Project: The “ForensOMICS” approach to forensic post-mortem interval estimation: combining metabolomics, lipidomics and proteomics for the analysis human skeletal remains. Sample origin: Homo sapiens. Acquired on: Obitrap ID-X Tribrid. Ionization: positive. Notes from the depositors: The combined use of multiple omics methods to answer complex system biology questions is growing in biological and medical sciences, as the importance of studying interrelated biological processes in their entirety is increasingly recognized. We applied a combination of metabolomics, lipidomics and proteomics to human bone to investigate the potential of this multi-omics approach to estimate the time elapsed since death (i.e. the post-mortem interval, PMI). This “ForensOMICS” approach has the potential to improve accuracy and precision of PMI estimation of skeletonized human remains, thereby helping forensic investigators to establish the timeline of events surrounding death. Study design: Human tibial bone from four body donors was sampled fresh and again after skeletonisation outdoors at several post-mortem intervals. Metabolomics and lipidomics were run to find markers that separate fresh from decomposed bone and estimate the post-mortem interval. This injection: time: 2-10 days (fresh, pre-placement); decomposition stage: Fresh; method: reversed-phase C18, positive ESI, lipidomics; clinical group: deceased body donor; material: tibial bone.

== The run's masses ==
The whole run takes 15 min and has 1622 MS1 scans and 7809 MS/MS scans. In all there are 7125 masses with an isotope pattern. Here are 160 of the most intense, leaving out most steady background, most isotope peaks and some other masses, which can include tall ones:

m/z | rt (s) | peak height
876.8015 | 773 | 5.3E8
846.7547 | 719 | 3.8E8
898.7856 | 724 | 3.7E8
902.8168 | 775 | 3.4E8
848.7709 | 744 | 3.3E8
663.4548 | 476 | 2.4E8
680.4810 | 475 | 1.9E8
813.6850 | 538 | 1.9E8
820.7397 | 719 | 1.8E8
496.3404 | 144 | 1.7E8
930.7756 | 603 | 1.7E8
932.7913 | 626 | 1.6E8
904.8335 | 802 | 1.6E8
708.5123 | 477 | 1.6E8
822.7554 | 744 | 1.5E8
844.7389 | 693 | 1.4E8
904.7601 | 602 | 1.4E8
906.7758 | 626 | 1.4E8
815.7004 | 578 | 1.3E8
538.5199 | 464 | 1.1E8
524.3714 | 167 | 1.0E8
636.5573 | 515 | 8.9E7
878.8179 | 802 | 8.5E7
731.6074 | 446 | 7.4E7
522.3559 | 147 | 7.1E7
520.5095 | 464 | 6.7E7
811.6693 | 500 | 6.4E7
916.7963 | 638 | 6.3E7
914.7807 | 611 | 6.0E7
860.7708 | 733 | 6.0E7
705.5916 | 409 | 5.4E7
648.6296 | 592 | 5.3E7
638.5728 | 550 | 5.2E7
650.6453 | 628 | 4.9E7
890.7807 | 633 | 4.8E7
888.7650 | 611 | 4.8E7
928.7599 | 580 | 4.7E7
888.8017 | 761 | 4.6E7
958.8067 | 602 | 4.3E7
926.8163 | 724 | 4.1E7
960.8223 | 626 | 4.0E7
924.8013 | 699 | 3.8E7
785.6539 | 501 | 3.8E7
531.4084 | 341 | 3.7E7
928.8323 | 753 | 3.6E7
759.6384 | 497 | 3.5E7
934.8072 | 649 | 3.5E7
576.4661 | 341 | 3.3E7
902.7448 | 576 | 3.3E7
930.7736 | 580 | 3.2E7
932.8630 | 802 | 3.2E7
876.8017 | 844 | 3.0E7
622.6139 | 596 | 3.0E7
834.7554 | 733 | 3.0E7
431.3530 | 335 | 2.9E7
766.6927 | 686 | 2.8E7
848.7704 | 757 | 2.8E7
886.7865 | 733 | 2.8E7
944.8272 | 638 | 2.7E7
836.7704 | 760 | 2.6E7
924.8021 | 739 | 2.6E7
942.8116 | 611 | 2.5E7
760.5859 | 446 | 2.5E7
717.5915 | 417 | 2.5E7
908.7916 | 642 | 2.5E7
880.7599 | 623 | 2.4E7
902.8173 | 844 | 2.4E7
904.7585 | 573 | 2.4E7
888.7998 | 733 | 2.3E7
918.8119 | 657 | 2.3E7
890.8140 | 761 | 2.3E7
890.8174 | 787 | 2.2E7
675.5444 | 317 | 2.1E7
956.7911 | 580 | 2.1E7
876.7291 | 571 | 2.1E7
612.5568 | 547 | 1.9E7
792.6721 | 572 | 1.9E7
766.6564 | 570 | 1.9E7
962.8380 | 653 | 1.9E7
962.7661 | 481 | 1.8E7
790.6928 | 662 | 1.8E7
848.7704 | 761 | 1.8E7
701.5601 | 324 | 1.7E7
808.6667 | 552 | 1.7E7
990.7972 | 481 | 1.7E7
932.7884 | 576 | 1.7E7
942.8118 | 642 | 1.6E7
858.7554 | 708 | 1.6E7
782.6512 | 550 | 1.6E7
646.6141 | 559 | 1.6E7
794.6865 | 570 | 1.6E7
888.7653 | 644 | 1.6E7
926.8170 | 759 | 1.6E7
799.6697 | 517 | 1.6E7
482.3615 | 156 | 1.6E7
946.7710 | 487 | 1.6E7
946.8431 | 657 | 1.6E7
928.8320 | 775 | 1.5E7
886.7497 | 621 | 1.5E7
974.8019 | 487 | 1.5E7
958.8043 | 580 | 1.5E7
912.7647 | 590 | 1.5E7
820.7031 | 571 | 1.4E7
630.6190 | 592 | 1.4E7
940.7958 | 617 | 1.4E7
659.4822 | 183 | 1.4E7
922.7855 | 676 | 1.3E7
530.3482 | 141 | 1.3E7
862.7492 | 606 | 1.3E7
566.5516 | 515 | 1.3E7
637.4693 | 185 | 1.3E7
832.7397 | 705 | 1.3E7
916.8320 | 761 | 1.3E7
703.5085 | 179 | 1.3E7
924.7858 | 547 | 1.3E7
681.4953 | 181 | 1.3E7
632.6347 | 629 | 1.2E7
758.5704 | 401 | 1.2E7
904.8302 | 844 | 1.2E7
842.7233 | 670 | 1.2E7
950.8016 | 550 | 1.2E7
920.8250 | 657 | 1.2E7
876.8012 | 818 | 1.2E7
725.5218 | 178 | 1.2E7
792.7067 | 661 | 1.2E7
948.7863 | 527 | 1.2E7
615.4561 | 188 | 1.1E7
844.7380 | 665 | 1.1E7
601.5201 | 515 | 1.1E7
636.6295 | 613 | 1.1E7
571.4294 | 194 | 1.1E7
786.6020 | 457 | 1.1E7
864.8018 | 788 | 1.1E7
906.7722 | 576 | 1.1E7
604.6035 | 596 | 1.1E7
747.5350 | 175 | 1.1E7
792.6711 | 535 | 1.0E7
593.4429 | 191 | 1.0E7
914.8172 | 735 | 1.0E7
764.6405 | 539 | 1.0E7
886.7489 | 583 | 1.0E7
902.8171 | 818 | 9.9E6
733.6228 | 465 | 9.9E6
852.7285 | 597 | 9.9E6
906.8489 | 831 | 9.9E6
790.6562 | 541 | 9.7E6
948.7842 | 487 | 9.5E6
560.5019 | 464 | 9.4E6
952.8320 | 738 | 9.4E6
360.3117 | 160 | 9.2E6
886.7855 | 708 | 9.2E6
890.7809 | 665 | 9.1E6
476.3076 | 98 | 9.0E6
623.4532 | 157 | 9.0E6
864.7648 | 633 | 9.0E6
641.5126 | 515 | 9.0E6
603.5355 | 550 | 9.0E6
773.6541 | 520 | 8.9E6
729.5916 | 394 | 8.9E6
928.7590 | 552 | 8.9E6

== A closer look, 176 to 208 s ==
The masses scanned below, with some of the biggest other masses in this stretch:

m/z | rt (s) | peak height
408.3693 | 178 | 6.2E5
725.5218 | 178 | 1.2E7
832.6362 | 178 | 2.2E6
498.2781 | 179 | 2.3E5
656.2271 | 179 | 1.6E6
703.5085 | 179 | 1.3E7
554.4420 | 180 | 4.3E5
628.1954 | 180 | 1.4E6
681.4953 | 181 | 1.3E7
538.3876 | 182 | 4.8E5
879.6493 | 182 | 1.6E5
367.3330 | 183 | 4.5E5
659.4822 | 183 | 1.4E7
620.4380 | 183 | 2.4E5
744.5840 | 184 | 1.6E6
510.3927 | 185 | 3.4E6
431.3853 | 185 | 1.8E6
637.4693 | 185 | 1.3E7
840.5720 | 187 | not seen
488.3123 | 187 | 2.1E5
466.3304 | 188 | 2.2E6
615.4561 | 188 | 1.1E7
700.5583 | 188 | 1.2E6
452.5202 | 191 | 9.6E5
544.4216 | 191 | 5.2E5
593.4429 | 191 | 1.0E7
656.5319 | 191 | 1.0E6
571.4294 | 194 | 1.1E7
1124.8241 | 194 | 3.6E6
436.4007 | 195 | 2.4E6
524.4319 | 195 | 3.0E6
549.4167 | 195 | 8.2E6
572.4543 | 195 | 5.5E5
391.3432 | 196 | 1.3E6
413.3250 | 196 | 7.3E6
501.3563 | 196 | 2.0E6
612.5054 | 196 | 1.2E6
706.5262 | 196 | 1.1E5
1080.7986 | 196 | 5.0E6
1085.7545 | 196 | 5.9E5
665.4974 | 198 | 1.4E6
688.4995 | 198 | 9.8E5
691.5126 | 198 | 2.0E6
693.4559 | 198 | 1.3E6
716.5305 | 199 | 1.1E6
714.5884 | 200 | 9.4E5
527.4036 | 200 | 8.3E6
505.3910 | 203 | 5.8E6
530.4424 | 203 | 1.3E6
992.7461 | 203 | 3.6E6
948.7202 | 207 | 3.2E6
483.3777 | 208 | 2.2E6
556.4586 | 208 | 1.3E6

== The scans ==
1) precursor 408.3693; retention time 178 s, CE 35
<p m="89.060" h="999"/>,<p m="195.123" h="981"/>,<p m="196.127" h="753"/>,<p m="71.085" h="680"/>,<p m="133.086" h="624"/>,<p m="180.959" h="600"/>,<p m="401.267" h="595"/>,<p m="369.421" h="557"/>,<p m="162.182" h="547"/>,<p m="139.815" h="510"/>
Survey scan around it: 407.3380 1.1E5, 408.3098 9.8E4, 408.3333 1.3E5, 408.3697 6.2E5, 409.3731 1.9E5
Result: Composition C22H50NO5+; not identified further. This scan alone may not settle the call.

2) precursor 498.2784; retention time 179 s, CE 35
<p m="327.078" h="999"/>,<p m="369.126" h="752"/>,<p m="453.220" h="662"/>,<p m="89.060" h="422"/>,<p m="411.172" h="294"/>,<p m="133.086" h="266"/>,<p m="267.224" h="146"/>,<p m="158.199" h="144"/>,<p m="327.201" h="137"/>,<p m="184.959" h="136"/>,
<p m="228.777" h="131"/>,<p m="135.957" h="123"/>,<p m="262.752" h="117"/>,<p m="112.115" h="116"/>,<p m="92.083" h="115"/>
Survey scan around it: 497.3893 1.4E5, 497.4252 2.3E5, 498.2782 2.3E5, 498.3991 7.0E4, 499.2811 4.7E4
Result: Neutral losses: C2H7N to 453.220. Low-mass fragments fit 133.086 C6H13O3+, 89.060 C4H9O2+. Often a marker: 133.086 (polyethylene glycol unit), 89.060 (polyethylene glycol unit); isomers are possible.

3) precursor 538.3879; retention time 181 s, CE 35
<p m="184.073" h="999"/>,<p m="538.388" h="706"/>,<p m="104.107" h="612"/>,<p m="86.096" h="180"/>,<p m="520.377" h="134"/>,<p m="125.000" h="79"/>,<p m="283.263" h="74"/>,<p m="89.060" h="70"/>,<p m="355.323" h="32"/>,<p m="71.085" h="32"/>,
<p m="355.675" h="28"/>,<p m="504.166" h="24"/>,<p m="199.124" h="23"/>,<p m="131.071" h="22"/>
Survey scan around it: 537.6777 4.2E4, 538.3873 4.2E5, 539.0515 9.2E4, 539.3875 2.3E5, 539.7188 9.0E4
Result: LPC 19:0, C27H56NO7P, [M+H]+; lysophosphatidylcholine by its class-specific fragments.
Assigned peaks: 538.388 C27H57NO7P+ precursor; 520.377 C27H55NO6P+ loss of H2O; 283.263 C18H35O2+; 184.073 C5H15NO4P+; 125.000 C2H6O4P+; 104.107 C5H14NO+; 86.096 C5H12N+

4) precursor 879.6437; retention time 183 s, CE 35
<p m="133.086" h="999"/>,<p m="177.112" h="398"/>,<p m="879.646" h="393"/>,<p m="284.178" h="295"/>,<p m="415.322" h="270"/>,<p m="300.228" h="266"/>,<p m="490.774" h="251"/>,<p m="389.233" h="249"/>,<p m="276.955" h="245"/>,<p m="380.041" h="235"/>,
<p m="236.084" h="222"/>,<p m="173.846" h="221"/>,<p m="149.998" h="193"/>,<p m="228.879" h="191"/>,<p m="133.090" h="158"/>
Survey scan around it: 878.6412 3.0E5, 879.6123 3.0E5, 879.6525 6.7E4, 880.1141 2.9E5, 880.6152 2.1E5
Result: Tentative composition C56H88NaO6+. Another ion of the same compound would help confirm this. The spectrum may be mixed.
Assigned peaks: 879.646 C56H88NaO6+ precursor; 415.322 C27H43O3+; 389.233 C23H33O5+; 284.178 C19H24O2+•; 236.084 C16H12O2+•

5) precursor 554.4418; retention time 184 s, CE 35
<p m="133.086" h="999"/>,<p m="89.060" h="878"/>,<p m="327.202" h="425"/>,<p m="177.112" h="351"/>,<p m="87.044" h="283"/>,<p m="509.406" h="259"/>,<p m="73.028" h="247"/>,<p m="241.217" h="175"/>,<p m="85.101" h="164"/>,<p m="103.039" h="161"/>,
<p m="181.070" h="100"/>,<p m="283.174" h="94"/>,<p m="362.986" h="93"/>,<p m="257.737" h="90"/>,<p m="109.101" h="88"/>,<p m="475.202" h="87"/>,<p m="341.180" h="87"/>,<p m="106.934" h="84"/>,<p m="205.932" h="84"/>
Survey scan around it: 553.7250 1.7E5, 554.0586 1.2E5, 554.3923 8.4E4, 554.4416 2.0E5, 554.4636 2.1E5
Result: Low-mass fragments fit 133.086 C6H13O3+, 109.101 C8H13+, 103.039 C4H7O3+, 89.060 C4H9O2+, 87.044 C4H7O2+, 85.101 C6H13+, 73.028 C3H5O2+. Often a marker: 133.086 (polyethylene glycol unit), 89.060 (polyethylene glycol unit); isomers are possible. The spectrum may be mixed.

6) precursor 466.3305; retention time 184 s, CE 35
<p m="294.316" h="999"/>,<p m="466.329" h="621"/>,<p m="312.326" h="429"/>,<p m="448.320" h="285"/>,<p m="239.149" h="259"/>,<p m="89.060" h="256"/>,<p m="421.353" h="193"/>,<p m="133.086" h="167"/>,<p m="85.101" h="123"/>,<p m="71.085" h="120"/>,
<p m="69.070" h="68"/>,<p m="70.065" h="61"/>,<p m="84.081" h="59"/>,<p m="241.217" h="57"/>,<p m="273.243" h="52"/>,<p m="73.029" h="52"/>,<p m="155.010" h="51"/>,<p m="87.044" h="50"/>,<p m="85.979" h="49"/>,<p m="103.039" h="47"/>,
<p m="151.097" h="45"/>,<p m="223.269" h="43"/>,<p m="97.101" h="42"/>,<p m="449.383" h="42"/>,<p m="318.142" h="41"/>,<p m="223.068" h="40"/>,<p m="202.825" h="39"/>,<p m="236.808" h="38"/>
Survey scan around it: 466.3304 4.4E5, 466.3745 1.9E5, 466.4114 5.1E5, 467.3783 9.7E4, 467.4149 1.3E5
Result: C23H49NO6P+; most likely C23H48NO6P as [M+H]+. No structure assigned. Likely class: Glycerophospholipids. The spectrum may be mixed.
Assigned peaks: 466.329 C23H49NO6P+ precursor; 312.326 C20H42NO+ loss of C3H7O5P; 294.316 C20H40N+ loss of C3H9O6P; 273.243 C16H33O3+ loss of C7H16NO3P; 241.217 C15H29O2+; 155.010 C3H8O5P+; 103.039 C4H7O3+; 97.101 C7H13+; 87.044 C4H7O2+; 85.101 C6H13+; 84.081 C5H10N+; 73.029 C3H5O2+; 71.085 C5H11+; 70.065 C4H8N+; 69.070 C5H9+
Structure candidates for C23H48NO6P [M+H]+, most likely first: CCCCCCCCC=CCCCCCCCCNCCOP(=O)(O)OCC(O)CO (in silico): 0.11; CCCCCCCCC=CCCCCCCCCC(CN)OP(=O)(O)OCC(O)CO: 0.06; something else: 0.83

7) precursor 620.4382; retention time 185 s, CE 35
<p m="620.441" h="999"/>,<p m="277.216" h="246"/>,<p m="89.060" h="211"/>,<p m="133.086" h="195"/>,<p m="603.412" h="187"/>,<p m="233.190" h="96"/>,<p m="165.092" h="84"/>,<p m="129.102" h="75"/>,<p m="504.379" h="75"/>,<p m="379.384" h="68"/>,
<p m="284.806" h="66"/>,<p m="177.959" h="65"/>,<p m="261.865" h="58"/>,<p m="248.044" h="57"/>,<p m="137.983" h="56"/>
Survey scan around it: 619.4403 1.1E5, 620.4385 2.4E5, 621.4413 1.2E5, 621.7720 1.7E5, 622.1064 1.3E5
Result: Neutral losses: NH3 to 603.412. Low-mass fragments fit 165.092 C10H13O2+, 133.086 C6H13O3+, 129.102 C6H13N2O+, 89.060 C4H9O2+. Often a marker: 133.086 (polyethylene glycol unit), 89.060 (polyethylene glycol unit); isomers are possible.

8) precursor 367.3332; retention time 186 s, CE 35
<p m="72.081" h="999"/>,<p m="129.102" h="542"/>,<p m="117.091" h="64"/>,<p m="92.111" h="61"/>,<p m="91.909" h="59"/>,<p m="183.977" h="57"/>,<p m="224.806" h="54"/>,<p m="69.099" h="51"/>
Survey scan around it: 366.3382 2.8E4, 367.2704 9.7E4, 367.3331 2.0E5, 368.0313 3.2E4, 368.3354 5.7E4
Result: Tentative composition C22H43N2O2+. This scan alone may not settle the call.
Assigned peaks: 129.102 C6H13N2O+; 117.091 C6H13O2+; 72.081 C4H10N+

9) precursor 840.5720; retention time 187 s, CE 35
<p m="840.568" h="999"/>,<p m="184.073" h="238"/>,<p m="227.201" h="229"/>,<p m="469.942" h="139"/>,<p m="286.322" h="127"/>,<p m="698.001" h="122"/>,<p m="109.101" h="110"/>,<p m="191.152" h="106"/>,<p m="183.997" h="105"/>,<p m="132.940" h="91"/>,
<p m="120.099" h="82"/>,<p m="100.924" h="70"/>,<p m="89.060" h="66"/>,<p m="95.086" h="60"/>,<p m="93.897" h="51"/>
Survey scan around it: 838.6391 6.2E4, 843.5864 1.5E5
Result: Low-mass fragments fit 109.101 C8H13+, 95.086 C7H11+, 89.060 C4H9O2+. Often a marker: 89.060 (polyethylene glycol unit); isomers are possible.

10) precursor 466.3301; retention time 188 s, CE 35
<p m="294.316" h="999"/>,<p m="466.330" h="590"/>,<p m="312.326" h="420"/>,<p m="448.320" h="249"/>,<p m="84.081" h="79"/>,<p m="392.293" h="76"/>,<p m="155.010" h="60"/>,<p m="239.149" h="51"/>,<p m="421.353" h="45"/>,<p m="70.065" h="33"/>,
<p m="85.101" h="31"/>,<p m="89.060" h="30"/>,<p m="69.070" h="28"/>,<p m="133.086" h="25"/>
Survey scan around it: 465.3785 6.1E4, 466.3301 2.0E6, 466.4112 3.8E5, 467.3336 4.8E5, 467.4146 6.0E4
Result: C23H49NO6P+; most likely C23H48NO6P as [M+H]+. No structure assigned. Likely class: Glycerophospholipids.
Assigned peaks: 466.330 C23H49NO6P+ precursor; 448.320 C23H47NO5P+ loss of H2O; 392.293 C20H43NO4P+ loss of C3H6O2; 312.326 C20H42NO+ loss of C3H7O5P; 294.316 C20H40N+ loss of C3H9O6P; 155.010 C3H8O5P+; 84.081 C5H10N+

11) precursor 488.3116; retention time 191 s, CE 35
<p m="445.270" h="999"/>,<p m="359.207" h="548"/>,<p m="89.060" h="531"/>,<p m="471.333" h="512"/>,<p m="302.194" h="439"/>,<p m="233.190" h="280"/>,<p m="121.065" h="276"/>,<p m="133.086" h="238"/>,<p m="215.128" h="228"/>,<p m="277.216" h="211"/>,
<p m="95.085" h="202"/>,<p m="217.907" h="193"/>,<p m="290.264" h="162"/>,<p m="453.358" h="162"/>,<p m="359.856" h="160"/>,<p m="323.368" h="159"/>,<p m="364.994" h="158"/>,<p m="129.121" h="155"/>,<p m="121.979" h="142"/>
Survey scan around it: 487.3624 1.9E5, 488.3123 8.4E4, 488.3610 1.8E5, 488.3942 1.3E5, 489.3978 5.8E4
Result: Appears at about the same time as scan 6, and together they fit one molecule, C23H48NO6P, as [M+H]+ there and [M+Na]+ here. Tentatively the lipid LPE O-18:1 (C23H48NO6P, [M+Na]+). This scan alone may not settle the call. The spectrum may be mixed.
Assigned peaks: 445.270 C21H43NaO6P+ loss of C2H5N; 233.190 C16H25O+; 121.065 C8H9O+; 95.085 C7H11+

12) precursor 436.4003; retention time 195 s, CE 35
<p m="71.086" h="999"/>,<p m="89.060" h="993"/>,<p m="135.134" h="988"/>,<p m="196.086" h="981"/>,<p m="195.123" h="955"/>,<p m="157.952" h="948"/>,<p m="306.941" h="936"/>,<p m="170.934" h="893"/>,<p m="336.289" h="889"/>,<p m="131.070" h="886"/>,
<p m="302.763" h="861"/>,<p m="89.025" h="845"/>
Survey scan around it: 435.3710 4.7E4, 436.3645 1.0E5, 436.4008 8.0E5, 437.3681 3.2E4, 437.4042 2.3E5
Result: Tentatively 2-[2-[2-(2-hexadecoxyethoxy)ethoxy]ethoxy]ethanol, CCCCCCCCCCCCCCCCOCCOCCOCCOCCO or a related isomer (C24H50O5, [M+NH4]+).

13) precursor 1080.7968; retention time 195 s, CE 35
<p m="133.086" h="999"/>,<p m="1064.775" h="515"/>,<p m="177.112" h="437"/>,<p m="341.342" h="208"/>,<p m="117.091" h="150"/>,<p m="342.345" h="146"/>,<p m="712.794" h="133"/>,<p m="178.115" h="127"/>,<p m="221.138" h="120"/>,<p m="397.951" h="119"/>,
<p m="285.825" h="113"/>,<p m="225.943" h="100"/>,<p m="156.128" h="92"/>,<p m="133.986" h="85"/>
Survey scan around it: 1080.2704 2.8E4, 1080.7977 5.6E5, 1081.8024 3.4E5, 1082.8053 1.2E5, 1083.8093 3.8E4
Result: Tentatively CCCCCCCCCCCCCCCCCCOCCOCCOCCOCCOCCOCCOCCOCCOCCOCCOCCOCCOCCOCCOCCOCCOCCOCCO or a related isomer (C54H110O19, [M+NH4]+). This scan alone may not settle the call.
Assigned peaks: 341.342 C22H45O2+; 221.138 C10H21O5+; 177.112 C8H17O4+; 133.086 C6H13O3+; 117.091 C6H13O2+
Structure candidates for C54H110O19 [M+NH4]+, most likely first: CCCCCCCCCCCCCCCCCCOCCOCCOCCOCCOCCOCCOCCOCCOCCOCCOCCOCCOCCOCCOCCOCCOCCOCCO: 0.36; something else: 0.64

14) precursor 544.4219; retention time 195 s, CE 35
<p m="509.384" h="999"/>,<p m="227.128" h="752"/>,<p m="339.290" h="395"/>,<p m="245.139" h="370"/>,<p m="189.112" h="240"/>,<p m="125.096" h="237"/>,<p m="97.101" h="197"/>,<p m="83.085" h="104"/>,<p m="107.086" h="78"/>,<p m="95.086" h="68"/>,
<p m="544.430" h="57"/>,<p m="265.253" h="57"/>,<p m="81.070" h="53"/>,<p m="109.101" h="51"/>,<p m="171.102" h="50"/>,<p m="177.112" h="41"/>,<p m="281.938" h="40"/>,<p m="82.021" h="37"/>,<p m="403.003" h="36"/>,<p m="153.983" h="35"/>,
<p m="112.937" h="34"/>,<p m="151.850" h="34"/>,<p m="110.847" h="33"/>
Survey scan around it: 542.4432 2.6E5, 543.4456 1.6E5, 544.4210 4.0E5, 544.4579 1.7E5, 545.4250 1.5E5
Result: Tentative composition C30H58NO7+.
Assigned peaks: 509.384 C30H53O6+ loss of H2O + NH3; 339.290 C21H39O3+; 265.253 C18H33O+; 245.139 C12H21O5+; 227.128 C12H19O4+; 189.112 C9H17O4+; 171.102 C9H15O3+; 125.096 C8H13O+; 109.101 C8H13+; 107.086 C8H11+; 97.101 C7H13+; 95.086 C7H11+; 83.085 C6H11+; 81.070 C6H9+

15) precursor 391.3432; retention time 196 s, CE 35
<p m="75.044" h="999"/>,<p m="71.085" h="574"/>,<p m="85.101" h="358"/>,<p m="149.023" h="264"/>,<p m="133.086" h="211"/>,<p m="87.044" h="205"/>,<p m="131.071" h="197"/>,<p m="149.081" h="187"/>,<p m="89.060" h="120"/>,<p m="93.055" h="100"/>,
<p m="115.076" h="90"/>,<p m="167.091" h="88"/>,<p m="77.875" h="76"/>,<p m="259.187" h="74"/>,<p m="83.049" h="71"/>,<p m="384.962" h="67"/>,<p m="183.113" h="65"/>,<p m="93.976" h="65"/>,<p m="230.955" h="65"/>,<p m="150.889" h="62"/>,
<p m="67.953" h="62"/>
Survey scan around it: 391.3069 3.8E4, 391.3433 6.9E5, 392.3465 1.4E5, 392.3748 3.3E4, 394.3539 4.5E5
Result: C22H47O5+; most likely C22H46O5 as [M+H]+. No structure assigned. Likely class: Glycerolipids.
Assigned peaks: 167.091 C6H15O5+; 149.081 C6H13O4+; 131.071 C6H11O3+; 115.076 C6H11O2+; 93.055 C3H9O3+; 87.044 C4H7O2+; 85.101 C6H13+; 83.049 C5H7O+; 75.044 C3H7O2+; 71.085 C5H11+
Structure candidates for C22H46O5 [M+H]+, most likely first: CC(C)CCCC(C)CCCC(C)CCCOCC(O)COCC(O)CO: 0.24; 3-(3-hexadecoxy-2-hydroxypropoxy)propane-1,2-diol, CCCCCCCCCCCCCCCCOCC(O)COCC(O)CO: 0.21; 3-(2-hexadecoxy-3-hydroxypropoxy)propane-1,2-diol, CCCCCCCCCCCCCCCCOC(CO)COCC(O)CO: 0.04; something else: 0.51

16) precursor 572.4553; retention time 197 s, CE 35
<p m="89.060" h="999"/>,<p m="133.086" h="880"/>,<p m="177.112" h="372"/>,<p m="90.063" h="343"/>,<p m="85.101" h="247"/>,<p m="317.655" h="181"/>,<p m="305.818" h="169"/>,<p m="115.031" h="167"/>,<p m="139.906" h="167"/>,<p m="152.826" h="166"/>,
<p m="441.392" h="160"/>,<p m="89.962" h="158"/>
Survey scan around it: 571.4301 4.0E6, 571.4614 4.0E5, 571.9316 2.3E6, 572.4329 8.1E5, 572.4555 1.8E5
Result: Low-mass fragments fit 133.086 C6H13O3+, 89.060 C4H9O2+, 85.101 C6H13+. Often a marker: 133.086 (polyethylene glycol unit), 89.060 (polyethylene glycol unit); isomers are possible. The spectrum may be mixed.

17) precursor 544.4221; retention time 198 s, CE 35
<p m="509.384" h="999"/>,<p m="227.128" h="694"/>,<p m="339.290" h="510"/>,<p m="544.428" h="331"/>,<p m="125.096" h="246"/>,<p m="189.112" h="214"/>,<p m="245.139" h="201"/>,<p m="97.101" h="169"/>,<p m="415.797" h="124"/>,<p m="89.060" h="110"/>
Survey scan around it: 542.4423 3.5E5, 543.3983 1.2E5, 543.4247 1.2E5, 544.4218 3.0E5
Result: Tentative composition C30H58NO7+.
Assigned peaks: 509.384 C30H53O6+ loss of H2O + NH3; 339.290 C21H39O3+; 245.139 C12H21O5+; 227.128 C12H19O4+; 189.112 C9H17O4+; 125.096 C8H13O+; 97.101 C7H13+

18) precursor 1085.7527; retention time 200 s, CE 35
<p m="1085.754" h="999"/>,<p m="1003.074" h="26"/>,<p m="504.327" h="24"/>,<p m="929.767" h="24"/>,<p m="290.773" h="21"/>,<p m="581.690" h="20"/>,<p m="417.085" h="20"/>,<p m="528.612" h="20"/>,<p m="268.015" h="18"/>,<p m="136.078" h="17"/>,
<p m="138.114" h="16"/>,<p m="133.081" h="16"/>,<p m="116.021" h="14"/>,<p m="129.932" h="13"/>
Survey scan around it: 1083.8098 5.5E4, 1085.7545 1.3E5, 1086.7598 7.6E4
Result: Elutes with scan 13, and the two masses fit one molecule, C54H110O19, as [M+NH4]+ there and [M+Na]+ here. So this ion is probably C54H110NaO19+.

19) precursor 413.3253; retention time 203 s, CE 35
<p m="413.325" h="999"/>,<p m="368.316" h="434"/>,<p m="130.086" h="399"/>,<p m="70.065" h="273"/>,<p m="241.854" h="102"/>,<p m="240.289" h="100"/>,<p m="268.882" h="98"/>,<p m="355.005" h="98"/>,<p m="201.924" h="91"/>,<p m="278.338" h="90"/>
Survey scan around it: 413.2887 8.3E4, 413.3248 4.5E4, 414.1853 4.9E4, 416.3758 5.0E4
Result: Elutes with scan 15, and the two masses fit one molecule, C22H46O5, as [M+H]+ there and [M+Na]+ here. Without that clue: Low-mass fragments fit 130.086 C6H12NO2+, 70.065 C4H8N+. Often a marker: 70.065 (proline immonium); isomers are possible. The spectrum may be mixed.

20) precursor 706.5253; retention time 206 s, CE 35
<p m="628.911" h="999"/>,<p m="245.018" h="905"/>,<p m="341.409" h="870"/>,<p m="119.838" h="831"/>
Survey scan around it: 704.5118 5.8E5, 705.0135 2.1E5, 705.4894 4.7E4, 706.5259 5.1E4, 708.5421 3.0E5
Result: Tentative composition C39H73NNaO8+. Another ion of the same compound would help confirm this.

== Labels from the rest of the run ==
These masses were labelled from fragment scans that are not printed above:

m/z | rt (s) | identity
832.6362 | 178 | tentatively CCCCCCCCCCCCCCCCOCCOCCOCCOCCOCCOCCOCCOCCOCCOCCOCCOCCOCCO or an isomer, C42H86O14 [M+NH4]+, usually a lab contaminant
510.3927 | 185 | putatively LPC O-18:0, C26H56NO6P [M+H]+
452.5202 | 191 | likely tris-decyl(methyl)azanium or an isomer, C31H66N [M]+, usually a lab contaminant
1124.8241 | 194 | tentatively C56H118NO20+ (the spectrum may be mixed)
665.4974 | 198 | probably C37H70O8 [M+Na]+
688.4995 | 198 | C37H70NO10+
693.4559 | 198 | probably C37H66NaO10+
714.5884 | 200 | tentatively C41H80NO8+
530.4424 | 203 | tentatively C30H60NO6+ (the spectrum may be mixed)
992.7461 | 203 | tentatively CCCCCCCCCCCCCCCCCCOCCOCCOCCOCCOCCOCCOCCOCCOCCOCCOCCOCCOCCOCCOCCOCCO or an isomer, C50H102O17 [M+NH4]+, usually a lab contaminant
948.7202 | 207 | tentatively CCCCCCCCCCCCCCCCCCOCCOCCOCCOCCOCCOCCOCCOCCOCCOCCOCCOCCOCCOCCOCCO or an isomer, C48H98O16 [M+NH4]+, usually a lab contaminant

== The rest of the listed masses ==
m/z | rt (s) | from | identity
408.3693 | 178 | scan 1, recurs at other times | probably C22H50NO5+ (perhaps background, or a peak's tail)
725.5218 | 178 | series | likely an ethoxylated polymer, in a series 44.026 Da apart in neutral mass
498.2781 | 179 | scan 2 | no label
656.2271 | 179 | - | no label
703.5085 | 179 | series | likely an ethoxylated polymer, in a series 44.026 Da apart in neutral mass
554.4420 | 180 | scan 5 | no label
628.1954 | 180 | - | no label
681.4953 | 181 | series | likely an ethoxylated polymer, in a series 44.026 Da apart in neutral mass
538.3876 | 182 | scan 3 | LPC 19:0, C27H56NO7P [M+H]+
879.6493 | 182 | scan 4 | tentatively C56H88NaO6+ (the spectrum may be mixed)
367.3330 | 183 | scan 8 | tentatively C22H43N2O2+
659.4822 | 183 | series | likely an ethoxylated polymer, in a series 44.026 Da apart in neutral mass
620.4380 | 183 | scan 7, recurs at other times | no label (perhaps background, or a peak's tail)
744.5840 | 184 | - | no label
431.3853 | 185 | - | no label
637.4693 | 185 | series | likely an ethoxylated polymer, in a series 44.026 Da apart in neutral mass
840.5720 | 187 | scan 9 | no label
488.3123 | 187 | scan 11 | tentatively LPE O-18:1, C23H48NO6P [M+Na]+ (the spectrum may be mixed)
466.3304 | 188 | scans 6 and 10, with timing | probably [M+H]+ of the molecule that gives 488.3123 (tentatively LPE O-18:1)
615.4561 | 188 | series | likely an ethoxylated polymer, in a series 44.026 Da apart in neutral mass
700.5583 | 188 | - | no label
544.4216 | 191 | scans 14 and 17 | tentatively C30H58NO7+
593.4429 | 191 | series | likely an ethoxylated polymer, in a series 44.026 Da apart in neutral mass
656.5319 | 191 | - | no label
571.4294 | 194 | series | likely an ethoxylated polymer, in a series 44.026 Da apart in neutral mass
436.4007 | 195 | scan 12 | tentatively 2-[2-[2-(2-hexadecoxyethoxy)ethoxy]ethoxy]ethanol or an isomer, C24H50O5 [M+NH4]+, usually a lab contaminant
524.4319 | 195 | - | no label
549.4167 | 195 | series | likely an ethoxylated polymer, in a series 44.026 Da apart in neutral mass
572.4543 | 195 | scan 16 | no label
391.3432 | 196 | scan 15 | probably C22H46O5 [M+H]+
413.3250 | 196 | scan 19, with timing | probably [M+Na]+ of the molecule that gives 391.3432 (C22H46O5)
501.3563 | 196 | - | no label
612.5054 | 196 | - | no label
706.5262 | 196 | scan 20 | tentatively C39H73NNaO8+
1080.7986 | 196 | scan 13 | tentatively CCCCCCCCCCCCCCCCCCOCCOCCOCCOCCOCCOCCOCCOCCOCCOCCOCCOCCOCCOCCOCCOCCOCCOCCO or an isomer, C54H110O19 [M+NH4]+, usually a lab contaminant
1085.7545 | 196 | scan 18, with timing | probably [M+Na]+ of the molecule that gives 1080.7986 (C54H110O19), usually a lab contaminant
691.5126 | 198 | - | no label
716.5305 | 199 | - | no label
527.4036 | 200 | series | likely an ethoxylated polymer, in a series 44.026 Da apart in neutral mass
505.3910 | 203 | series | likely an ethoxylated polymer, in a series 44.026 Da apart in neutral mass
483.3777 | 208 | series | likely an ethoxylated polymer, in a series 44.026 Da apart in neutral mass
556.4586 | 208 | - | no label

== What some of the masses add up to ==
- At 187 s, 2 masses probably come from one molecule, tentatively LPE O-18:1 (C23H48NO6P): 488.3123 [M+Na]+ and 466.3304 [M+H]+.
- At 196 s, 2 masses probably come from one molecule, tentatively CCCCCCCCCCCCCCCCCCOCCOCCOCCOCCOCCOCCOCCOCCOCCOCCOCCOCCOCCOCCOCCOCCOCCOCCO or an isomer (C54H110O19), usually a lab contaminant: 1080.7986 [M+NH4]+ and 1085.7545 [M+Na]+.
- At 196 s, 2 masses probably come from one molecule, C22H46O5: 391.3432 [M+H]+ and 413.3250 [M+Na]+.